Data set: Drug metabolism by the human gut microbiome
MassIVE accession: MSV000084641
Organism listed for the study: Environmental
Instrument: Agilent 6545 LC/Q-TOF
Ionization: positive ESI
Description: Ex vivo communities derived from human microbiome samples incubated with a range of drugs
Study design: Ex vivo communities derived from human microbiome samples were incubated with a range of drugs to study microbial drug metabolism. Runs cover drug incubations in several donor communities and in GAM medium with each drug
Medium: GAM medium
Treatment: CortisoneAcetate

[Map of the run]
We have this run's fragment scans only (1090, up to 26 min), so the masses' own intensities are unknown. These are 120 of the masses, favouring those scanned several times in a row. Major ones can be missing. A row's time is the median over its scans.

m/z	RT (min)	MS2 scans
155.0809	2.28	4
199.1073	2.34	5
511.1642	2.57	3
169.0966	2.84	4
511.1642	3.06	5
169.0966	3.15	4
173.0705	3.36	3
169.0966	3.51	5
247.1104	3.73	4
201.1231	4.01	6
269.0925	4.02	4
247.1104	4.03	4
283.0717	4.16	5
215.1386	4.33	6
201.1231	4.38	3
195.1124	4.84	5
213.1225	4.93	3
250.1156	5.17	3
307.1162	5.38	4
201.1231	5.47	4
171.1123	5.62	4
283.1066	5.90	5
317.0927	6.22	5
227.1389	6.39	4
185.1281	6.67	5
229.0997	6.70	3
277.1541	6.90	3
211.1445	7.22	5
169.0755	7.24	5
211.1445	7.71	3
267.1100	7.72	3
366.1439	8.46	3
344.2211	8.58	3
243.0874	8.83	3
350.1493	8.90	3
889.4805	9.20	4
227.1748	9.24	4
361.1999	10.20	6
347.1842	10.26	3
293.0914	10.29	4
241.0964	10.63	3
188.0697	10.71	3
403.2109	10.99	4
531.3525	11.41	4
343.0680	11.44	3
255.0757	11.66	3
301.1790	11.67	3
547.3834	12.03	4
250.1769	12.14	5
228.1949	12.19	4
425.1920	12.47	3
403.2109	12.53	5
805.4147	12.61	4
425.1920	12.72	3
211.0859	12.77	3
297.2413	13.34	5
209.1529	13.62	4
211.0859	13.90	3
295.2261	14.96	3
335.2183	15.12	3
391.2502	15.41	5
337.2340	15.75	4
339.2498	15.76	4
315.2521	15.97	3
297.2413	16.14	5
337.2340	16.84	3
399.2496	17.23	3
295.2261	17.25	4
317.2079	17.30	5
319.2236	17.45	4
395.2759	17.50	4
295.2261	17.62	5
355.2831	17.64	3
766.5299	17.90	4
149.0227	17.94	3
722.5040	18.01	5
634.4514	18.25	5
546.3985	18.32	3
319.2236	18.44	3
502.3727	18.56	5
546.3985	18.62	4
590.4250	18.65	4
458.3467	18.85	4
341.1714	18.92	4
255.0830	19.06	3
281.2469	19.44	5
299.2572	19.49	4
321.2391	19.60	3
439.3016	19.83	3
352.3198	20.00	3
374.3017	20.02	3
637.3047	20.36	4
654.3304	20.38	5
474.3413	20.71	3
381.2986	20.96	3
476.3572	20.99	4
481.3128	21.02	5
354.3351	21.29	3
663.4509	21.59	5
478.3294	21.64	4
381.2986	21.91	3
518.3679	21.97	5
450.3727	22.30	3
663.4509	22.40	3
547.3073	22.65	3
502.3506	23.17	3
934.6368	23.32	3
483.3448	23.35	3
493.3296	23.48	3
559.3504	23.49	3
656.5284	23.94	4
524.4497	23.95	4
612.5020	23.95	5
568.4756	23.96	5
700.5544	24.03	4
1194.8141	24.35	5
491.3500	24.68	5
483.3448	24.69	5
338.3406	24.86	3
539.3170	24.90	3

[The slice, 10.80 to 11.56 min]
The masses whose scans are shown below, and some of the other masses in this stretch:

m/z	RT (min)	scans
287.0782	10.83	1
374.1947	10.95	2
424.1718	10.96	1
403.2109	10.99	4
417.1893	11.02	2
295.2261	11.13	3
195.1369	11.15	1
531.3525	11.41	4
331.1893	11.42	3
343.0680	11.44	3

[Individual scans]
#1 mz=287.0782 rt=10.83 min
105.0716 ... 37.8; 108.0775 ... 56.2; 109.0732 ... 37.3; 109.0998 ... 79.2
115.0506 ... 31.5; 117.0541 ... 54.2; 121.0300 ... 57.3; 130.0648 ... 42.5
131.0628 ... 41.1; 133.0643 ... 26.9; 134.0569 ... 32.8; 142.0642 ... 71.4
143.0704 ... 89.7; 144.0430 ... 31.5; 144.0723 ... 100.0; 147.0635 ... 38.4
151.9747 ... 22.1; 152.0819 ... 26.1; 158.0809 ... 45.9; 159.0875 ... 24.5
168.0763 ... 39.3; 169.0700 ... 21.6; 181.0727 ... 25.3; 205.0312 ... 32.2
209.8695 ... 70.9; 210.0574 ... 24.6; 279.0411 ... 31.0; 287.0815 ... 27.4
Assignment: Low-mass fragments fit 158.0809 C7H12NO3+, 142.0642 C10H8N+, 130.0648 C9H8N+, 117.0541 C5H9O3+.

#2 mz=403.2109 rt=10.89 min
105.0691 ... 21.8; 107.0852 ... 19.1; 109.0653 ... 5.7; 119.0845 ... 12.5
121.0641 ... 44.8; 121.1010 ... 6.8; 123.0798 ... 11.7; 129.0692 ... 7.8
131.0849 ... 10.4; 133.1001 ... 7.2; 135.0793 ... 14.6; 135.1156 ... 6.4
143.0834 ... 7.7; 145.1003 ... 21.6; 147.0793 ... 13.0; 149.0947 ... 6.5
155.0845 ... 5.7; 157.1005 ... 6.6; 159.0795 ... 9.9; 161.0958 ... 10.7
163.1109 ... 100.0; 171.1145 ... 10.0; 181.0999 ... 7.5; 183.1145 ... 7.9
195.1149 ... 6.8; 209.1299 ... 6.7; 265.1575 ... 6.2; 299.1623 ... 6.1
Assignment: Ion C23H31O6+, likely [M+H]+ of C23H30O6; structure open. Likely class: Steroids and steroid derivatives.
Fragment ions: 299.1623 = C19H23O3+ | 265.1575 = C19H21O+ | 209.1299 = C16H17+ | 195.1149 = C15H15+ | 183.1145 = C14H15+ | 181.0999 = C14H13+ | 163.1109 = C11H15O+ | 161.0958 = C11H13O+ | 159.0795 = C11H11O+ | 157.1005 = C12H13+ | 155.0845 = C12H11+ | 149.0947 = C10H13O+ | 147.0793 = C10H11O+ | 145.1003 = C11H13+ | 135.1156 = C10H15+ | 135.0793 = C9H11O+ | 133.1001 = C10H13+ | 131.0849 = C10H11+ | 129.0692 = C10H9+ | 123.0798 = C8H11O+ | 121.1010 = C9H13+ | 121.0641 = C8H9O+ | 119.0845 = C9H11+ | 109.0653 = C7H9O+ | 107.0852 = C8H11+ | 105.0691 = C8H9+

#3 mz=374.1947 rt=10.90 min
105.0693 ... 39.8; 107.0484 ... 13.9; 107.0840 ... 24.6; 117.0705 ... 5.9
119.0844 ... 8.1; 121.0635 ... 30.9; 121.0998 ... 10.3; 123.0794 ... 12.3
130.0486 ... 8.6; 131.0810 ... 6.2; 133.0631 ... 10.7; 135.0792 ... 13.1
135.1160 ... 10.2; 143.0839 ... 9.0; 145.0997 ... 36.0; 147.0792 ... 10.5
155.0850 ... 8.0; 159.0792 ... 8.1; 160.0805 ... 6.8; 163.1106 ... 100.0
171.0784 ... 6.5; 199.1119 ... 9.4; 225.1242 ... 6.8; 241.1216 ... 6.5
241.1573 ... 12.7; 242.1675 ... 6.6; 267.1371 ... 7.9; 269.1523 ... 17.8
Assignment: Tentative composition C21H28NO5+.
Fragment ions: 269.1523 = C18H21O2+ | 267.1371 = C18H19O2+ | 241.1573 = C17H21O+ | 241.1216 = C16H17O2+ | 199.1119 = C14H15O+ | 171.0784 = C12H11O+ | 163.1106 = C11H15O+ | 159.0792 = C11H11O+ | 155.0850 = C12H11+ | 147.0792 = C10H11O+ | 145.0997 = C11H13+ | 143.0839 = C11H11+ | 135.1160 = C10H15+ | 135.0792 = C9H11O+ | 133.0631 = C9H9O+ | 130.0486 = C5H8NO3+ | 123.0794 = C8H11O+ | 121.0998 = C9H13+ | 121.0635 = C8H9O+ | 119.0844 = C9H11+ | 107.0840 = C8H11+ | 107.0484 = C7H7O+ | 105.0693 = C8H9+

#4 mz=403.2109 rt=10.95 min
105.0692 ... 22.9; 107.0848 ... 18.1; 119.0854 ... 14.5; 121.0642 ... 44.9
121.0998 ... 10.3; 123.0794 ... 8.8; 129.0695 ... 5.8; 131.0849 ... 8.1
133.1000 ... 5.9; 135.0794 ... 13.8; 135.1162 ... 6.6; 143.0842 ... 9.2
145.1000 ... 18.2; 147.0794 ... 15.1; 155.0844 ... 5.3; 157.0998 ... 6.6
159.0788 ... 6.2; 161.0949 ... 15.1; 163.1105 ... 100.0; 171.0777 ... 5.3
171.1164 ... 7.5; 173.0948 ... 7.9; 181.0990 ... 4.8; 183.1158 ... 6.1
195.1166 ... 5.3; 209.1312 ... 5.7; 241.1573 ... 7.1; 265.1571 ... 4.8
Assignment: Ion C23H31O6+, likely [M+H]+ of C23H30O6; structure open. Likely class: Steroids and steroid derivatives.
Fragment ions: 265.1571 = C19H21O+ | 241.1573 = C17H21O+ | 209.1312 = C16H17+ | 195.1166 = C15H15+ | 183.1158 = C14H15+ | 181.0990 = C14H13+ | 173.0948 = C12H13O+ | 171.1164 = C13H15+ | 163.1105 = C11H15O+ | 161.0949 = C11H13O+ | 159.0788 = C11H11O+ | 157.0998 = C12H13+ | 155.0844 = C12H11+ | 147.0794 = C10H11O+ | 145.1000 = C11H13+ | 143.0842 = C11H11+ | 135.1162 = C10H15+ | 135.0794 = C9H11O+ | 133.1000 = C10H13+ | 131.0849 = C10H11+ | 129.0695 = C10H9+ | 123.0794 = C8H11O+ | 121.0998 = C9H13+ | 121.0642 = C8H9O+ | 119.0854 = C9H11+ | 107.0848 = C8H11+ | 105.0692 = C8H9+

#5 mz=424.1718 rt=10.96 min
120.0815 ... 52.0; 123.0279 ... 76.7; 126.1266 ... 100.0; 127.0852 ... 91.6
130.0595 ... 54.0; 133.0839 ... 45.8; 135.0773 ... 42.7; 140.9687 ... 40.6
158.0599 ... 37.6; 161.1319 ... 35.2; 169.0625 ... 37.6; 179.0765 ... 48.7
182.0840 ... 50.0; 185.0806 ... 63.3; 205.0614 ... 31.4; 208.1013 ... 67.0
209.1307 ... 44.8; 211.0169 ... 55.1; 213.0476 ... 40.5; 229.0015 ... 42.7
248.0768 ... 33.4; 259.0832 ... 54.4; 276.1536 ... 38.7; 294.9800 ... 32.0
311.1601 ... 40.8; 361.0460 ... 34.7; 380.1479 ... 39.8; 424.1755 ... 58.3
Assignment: Low-mass fragments fit 161.1319 C12H17+, 126.1266 C8H16N+.

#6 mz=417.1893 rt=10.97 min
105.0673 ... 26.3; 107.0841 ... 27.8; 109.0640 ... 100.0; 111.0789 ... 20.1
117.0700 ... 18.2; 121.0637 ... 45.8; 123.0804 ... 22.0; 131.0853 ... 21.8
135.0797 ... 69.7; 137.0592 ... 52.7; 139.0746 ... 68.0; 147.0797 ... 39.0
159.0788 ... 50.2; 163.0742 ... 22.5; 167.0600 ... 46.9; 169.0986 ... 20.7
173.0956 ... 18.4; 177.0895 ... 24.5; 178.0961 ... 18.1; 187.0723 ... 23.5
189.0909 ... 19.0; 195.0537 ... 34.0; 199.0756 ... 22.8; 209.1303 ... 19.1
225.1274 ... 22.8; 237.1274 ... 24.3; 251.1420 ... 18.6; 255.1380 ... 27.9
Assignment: Tentative composition C23H29O7+.
Fragment ions: 255.1380 = C17H19O2+ | 251.1420 = C18H19O+ | 237.1274 = C17H17O+ | 225.1274 = C16H17O+ | 209.1303 = C16H17+ | 199.0756 = C13H11O2+ | 189.0909 = C12H13O2+ | 177.0895 = C11H13O2+ | 173.0956 = C12H13O+ | 163.0742 = C10H11O2+ | 159.0788 = C11H11O+ | 147.0797 = C10H11O+ | 139.0746 = C8H11O2+ | 137.0592 = C8H9O2+ | 135.0797 = C9H11O+ | 131.0853 = C10H11+ | 123.0804 = C8H11O+ | 121.0637 = C8H9O+ | 117.0700 = C9H9+ | 111.0789 = C7H11O+ | 109.0640 = C7H9O+ | 107.0841 = C8H11+

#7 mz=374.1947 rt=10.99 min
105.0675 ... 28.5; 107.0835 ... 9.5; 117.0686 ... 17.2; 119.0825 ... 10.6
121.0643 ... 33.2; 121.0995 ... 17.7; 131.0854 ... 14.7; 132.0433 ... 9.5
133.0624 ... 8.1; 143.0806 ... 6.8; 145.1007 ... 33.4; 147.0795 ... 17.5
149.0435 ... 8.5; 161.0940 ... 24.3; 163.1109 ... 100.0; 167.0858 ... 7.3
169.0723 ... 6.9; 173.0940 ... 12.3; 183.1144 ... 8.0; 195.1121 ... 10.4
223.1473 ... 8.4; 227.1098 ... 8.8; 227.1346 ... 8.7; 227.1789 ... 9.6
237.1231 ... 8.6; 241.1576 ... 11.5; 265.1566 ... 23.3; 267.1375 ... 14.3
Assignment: Tentative composition C21H28NO5+.
Fragment ions: 267.1375 = C18H19O2+ | 265.1566 = C19H21O+ | 241.1576 = C17H21O+ | 227.1789 = C17H23+ | 223.1473 = C17H19+ | 173.0940 = C12H13O+ | 167.0858 = C13H11+ | 163.1109 = C11H15O+ | 161.0940 = C11H13O+ | 149.0435 = C5H9O5+ | 147.0795 = C10H11O+ | 145.1007 = C11H13+ | 132.0433 = C8H6NO+ | 131.0854 = C10H11+ | 121.0995 = C9H13+ | 121.0643 = C8H9O+ | 117.0686 = C9H9+

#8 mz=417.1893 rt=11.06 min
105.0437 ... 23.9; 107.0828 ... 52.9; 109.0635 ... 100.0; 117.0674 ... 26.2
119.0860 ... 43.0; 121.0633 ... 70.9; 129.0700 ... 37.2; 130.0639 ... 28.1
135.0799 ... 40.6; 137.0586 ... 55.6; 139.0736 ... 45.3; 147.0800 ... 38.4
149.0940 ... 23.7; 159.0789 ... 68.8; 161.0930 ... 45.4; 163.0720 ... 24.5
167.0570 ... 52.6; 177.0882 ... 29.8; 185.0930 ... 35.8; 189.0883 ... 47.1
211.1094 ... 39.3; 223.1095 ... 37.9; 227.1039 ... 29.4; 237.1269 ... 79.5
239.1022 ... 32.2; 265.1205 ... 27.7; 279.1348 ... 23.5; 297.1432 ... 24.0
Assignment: Ion C23H29O7+, likely [M+H]+ of C23H28O7; structure open.
Fragment ions: 279.1348 = C19H19O2+ | 265.1205 = C18H17O2+ | 237.1269 = C17H17O+ | 227.1039 = C15H15O2+ | 223.1095 = C16H15O+ | 211.1094 = C15H15O+ | 159.0789 = C11H11O+ | 147.0800 = C10H11O+ | 139.0736 = C8H11O2+ | 137.0586 = C8H9O2+ | 135.0799 = C9H11O+ | 129.0700 = C10H9+ | 121.0633 = C8H9O+ | 119.0860 = C9H11+ | 109.0635 = C7H9O+
Candidates for C23H28O7 [M+H]+, with the chance of each: 0.06 CC(=O)OCC(=O)C1(O)CCC2C3CCC4=CC(=O)C5OC5C4(C)C3C(=O)CC21C | 0.05 CC(=O)OCC(=O)C1(O)CCC2C3CCC45OC4C(=O)C=CC5(C)C3C(=O)CC21C | 0.04 CC(=O)OC1=CC(=O)C=C2CCC3C(C(=O)CC4(C)C3CCC4(O)C(=O)CO)C21C | 0.04 CC(=O)OCC(=O)C1(O)CCC2C3CCC4=CC(=O)C(O)=CC4(C)C3C(=O)CC21C | 0.81 not listed

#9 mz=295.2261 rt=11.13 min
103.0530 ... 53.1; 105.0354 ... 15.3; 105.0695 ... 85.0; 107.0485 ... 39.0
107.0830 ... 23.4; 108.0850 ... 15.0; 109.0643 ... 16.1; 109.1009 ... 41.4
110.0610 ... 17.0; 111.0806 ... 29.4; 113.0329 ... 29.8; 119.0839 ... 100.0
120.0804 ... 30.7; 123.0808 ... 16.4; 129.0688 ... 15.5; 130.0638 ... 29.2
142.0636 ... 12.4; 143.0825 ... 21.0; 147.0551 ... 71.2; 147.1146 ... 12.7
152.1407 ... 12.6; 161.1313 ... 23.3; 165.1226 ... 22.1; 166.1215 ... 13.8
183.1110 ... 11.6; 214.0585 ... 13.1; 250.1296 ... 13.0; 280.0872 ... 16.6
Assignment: Low-mass fragments fit 161.1313 C12H17+, 123.0808 C8H11O+, 111.0806 C7H11O+, 109.1009 C8H13+, 105.0695 C8H9+.

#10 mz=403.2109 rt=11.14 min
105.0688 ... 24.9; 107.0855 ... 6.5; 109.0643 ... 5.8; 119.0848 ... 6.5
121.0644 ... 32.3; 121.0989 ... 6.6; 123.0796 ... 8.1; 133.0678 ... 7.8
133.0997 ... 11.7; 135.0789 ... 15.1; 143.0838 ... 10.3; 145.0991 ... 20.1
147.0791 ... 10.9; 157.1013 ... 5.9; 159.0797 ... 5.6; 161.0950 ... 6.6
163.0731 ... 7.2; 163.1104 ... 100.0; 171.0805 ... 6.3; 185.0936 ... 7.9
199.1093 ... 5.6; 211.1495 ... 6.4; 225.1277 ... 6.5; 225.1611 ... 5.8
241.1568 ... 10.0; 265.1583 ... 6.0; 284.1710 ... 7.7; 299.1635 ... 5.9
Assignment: Ion C23H31O6+, likely [M+H]+ of C23H30O6; structure open. Likely class: Steroids and steroid derivatives.
Fragment ions: 299.1635 = C19H23O3+ | 265.1583 = C19H21O+ | 241.1568 = C17H21O+ | 225.1611 = C17H21+ | 225.1277 = C16H17O+ | 199.1093 = C14H15O+ | 171.0805 = C12H11O+ | 163.1104 = C11H15O+ | 161.0950 = C11H13O+ | 159.0797 = C11H11O+ | 157.1013 = C12H13+ | 147.0791 = C10H11O+ | 143.0838 = C11H11+ | 135.0789 = C9H11O+ | 133.0997 = C10H13+ | 123.0796 = C8H11O+ | 121.0644 = C8H9O+ | 119.0848 = C9H11+ | 109.0643 = C7H9O+ | 107.0855 = C8H11+ | 105.0688 = C8H9+

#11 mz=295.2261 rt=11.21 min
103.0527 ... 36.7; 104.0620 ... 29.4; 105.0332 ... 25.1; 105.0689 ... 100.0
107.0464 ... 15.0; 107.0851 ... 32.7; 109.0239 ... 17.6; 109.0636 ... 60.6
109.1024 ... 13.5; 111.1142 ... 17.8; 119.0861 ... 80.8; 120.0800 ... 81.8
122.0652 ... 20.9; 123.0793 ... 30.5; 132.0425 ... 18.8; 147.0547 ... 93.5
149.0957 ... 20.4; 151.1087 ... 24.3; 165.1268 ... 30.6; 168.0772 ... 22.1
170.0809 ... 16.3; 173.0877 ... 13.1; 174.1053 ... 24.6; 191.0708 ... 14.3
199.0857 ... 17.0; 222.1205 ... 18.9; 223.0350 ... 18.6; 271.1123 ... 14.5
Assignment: Low-mass fragments fit 107.0851 C8H11+, 105.0689 C8H9+.

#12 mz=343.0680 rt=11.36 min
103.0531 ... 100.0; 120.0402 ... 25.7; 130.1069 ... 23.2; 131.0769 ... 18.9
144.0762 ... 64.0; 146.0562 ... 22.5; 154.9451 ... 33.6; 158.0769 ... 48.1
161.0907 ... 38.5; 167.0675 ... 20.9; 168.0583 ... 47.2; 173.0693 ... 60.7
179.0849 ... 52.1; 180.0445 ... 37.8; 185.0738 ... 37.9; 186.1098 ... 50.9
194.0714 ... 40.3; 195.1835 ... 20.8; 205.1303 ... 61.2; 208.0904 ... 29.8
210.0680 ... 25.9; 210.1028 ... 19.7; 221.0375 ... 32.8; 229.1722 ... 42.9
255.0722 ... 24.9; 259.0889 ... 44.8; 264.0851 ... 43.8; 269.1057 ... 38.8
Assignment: Low-mass fragments fit 161.0907 C6H13N2O3+, 103.0531 C8H7+.

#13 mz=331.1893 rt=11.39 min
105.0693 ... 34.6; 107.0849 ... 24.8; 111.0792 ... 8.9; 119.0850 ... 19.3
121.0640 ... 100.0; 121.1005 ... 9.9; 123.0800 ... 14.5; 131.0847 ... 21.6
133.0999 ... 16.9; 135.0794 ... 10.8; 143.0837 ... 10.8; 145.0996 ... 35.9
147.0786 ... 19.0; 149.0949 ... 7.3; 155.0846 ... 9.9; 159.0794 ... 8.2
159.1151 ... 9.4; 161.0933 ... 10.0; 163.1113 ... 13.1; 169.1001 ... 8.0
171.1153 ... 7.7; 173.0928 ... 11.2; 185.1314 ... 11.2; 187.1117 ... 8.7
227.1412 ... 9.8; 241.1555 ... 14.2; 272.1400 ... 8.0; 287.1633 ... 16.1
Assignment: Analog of 11-Ketotestosterone (CC12CCC(=O)C=C1CCC1C2C(=O)CC2(C)C(O)CCC12); mass difference +27.9949, +CO. Formula C20H26O4, [M+H]+. The link is tentative.
Fragment ions: 287.1633 = C18H23O3+ (C2H4O lost) | 227.1412 = C16H19O+ | 187.1117 = C13H15O+ | 185.1314 = C14H17+ | 171.1153 = C13H15+ | 169.1001 = C13H13+ | 163.1113 = C11H15O+ | 159.1151 = C12H15+ | 159.0794 = C11H11O+ | 155.0846 = C12H11+ | 149.0949 = C10H13O+ | 147.0786 = C10H11O+ | 145.0996 = C11H13+ | 143.0837 = C11H11+ | 135.0794 = C9H11O+ | 133.0999 = C10H13+ | 131.0847 = C10H11+ | 123.0800 = C8H11O+ | 121.1005 = C9H13+ | 121.0640 = C8H9O+ | 119.0850 = C9H11+ | 107.0849 = C8H11+ | 105.0693 = C8H9+

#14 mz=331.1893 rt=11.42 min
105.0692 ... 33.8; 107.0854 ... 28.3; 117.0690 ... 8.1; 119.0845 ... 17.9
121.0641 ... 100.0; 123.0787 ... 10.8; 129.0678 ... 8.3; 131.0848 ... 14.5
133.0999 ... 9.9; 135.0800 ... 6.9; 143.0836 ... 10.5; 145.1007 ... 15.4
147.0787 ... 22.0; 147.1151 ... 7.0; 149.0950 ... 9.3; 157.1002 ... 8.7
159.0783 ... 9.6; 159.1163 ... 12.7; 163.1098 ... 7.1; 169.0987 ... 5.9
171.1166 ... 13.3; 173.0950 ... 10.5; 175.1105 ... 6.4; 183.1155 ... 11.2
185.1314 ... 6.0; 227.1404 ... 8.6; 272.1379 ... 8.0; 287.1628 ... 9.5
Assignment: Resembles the [M+H]+ spectrum of Corticosterone (CC12CCC(=O)C=C1CCC1C2C(O)CC2(C)C(C(=O)CO)CCC12, m/z 347.2217); the precursor differs by -CH4. Formula C20H26O4, [M+H]+. Treat the relationship as a lead only.
Fragment ions: 185.1314 = C14H17+ | 183.1155 = C14H15+ | 175.1105 = C12H15O+ | 173.0950 = C12H13O+ | 171.1166 = C13H15+ | 163.1098 = C11H15O+ | 159.1163 = C12H15+ | 157.1002 = C12H13+ | 149.0950 = C10H13O+ | 147.1151 = C11H15+ | 147.0787 = C10H11O+ | 145.1007 = C11H13+ | 143.0836 = C11H11+ | 135.0800 = C9H11O+ | 133.0999 = C10H13+ | 131.0848 = C10H11+ | 123.0787 = C8H11O+ | 121.0641 = C8H9O+ | 119.0845 = C9H11+ | 117.0690 = C9H9+ | 107.0854 = C8H11+ | 105.0692 = C8H9+

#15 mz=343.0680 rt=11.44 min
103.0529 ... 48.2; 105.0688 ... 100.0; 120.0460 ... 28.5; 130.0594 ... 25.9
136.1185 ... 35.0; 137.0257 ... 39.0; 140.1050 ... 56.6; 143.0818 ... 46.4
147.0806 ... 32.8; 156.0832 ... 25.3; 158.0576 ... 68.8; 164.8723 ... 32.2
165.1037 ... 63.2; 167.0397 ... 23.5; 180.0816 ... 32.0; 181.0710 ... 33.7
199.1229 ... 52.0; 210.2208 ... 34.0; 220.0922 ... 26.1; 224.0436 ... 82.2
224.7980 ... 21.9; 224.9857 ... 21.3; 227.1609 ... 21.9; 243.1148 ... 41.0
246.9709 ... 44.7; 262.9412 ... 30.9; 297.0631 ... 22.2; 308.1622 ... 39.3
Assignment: Neutral losses: CH2O2 to 297.0631. Low-mass fragments fit 105.0688 C8H9+.

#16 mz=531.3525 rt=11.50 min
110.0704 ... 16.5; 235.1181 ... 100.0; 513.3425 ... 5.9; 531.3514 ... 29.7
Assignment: Formula candidates: C29H47N4O5+ 0.39.

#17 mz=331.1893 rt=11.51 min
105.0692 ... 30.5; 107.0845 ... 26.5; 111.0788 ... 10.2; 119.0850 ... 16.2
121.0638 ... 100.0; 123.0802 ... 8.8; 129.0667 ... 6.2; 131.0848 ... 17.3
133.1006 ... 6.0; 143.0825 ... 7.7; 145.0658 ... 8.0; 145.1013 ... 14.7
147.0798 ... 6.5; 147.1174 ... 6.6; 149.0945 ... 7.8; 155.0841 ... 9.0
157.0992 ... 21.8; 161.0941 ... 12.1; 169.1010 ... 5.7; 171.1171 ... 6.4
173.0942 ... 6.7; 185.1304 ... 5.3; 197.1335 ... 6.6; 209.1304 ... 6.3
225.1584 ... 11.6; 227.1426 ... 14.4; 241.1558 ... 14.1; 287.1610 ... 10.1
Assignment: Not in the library, but it fragments like 11-Ketotestosterone (CC12CCC(=O)C=C1CCC1C2C(=O)CC2(C)C(O)CCC12) offset by +27.9949 = +CO. That gives C20H26O4 ([M+H]+). The formula is firmer than the structure.
Fragment ions: 287.1610 = C18H23O3+ (C2H4O lost) | 241.1558 = C17H21O+ (C3H6O3 lost) | 227.1426 = C16H19O+ | 185.1304 = C14H17+ | 173.0942 = C12H13O+ | 171.1171 = C13H15+ | 169.1010 = C13H13+ | 161.0941 = C11H13O+ | 157.0992 = C12H13+ | 155.0841 = C12H11+ | 149.0945 = C10H13O+ | 147.0798 = C10H11O+ | 145.1013 = C11H13+ | 133.1006 = C10H13+ | 131.0848 = C10H11+ | 123.0802 = C8H11O+ | 121.0638 = C8H9O+ | 119.0850 = C9H11+ | 107.0845 = C8H11+ | 105.0692 = C8H9+

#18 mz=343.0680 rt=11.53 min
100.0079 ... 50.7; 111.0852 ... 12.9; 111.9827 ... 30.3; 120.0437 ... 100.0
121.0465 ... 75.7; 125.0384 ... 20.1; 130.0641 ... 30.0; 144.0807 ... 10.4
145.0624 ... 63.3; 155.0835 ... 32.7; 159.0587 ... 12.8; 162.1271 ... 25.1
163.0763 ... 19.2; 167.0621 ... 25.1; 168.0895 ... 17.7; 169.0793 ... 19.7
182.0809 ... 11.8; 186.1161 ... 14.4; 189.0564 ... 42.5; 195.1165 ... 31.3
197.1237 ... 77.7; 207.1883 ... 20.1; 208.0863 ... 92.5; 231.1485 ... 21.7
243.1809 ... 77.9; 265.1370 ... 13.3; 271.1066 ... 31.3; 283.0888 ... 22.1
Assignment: Low-mass fragments fit 162.1271 C11H16N+, 144.0807 C10H10N+, 130.0641 C9H8N+.

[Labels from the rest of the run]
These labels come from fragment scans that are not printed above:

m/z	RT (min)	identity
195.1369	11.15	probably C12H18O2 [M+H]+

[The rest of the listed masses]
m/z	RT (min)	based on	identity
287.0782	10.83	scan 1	unknown
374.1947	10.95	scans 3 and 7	tentatively C21H28NO5+
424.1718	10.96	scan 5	unknown
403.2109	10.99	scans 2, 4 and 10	probably C23H30O6 [M+H]+
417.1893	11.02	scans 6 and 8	probably C23H28O7 [M+H]+
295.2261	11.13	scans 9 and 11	unknown
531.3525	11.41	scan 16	unknown
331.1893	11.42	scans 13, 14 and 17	probably C20H26O4 [M+H]+
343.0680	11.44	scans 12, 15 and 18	unknown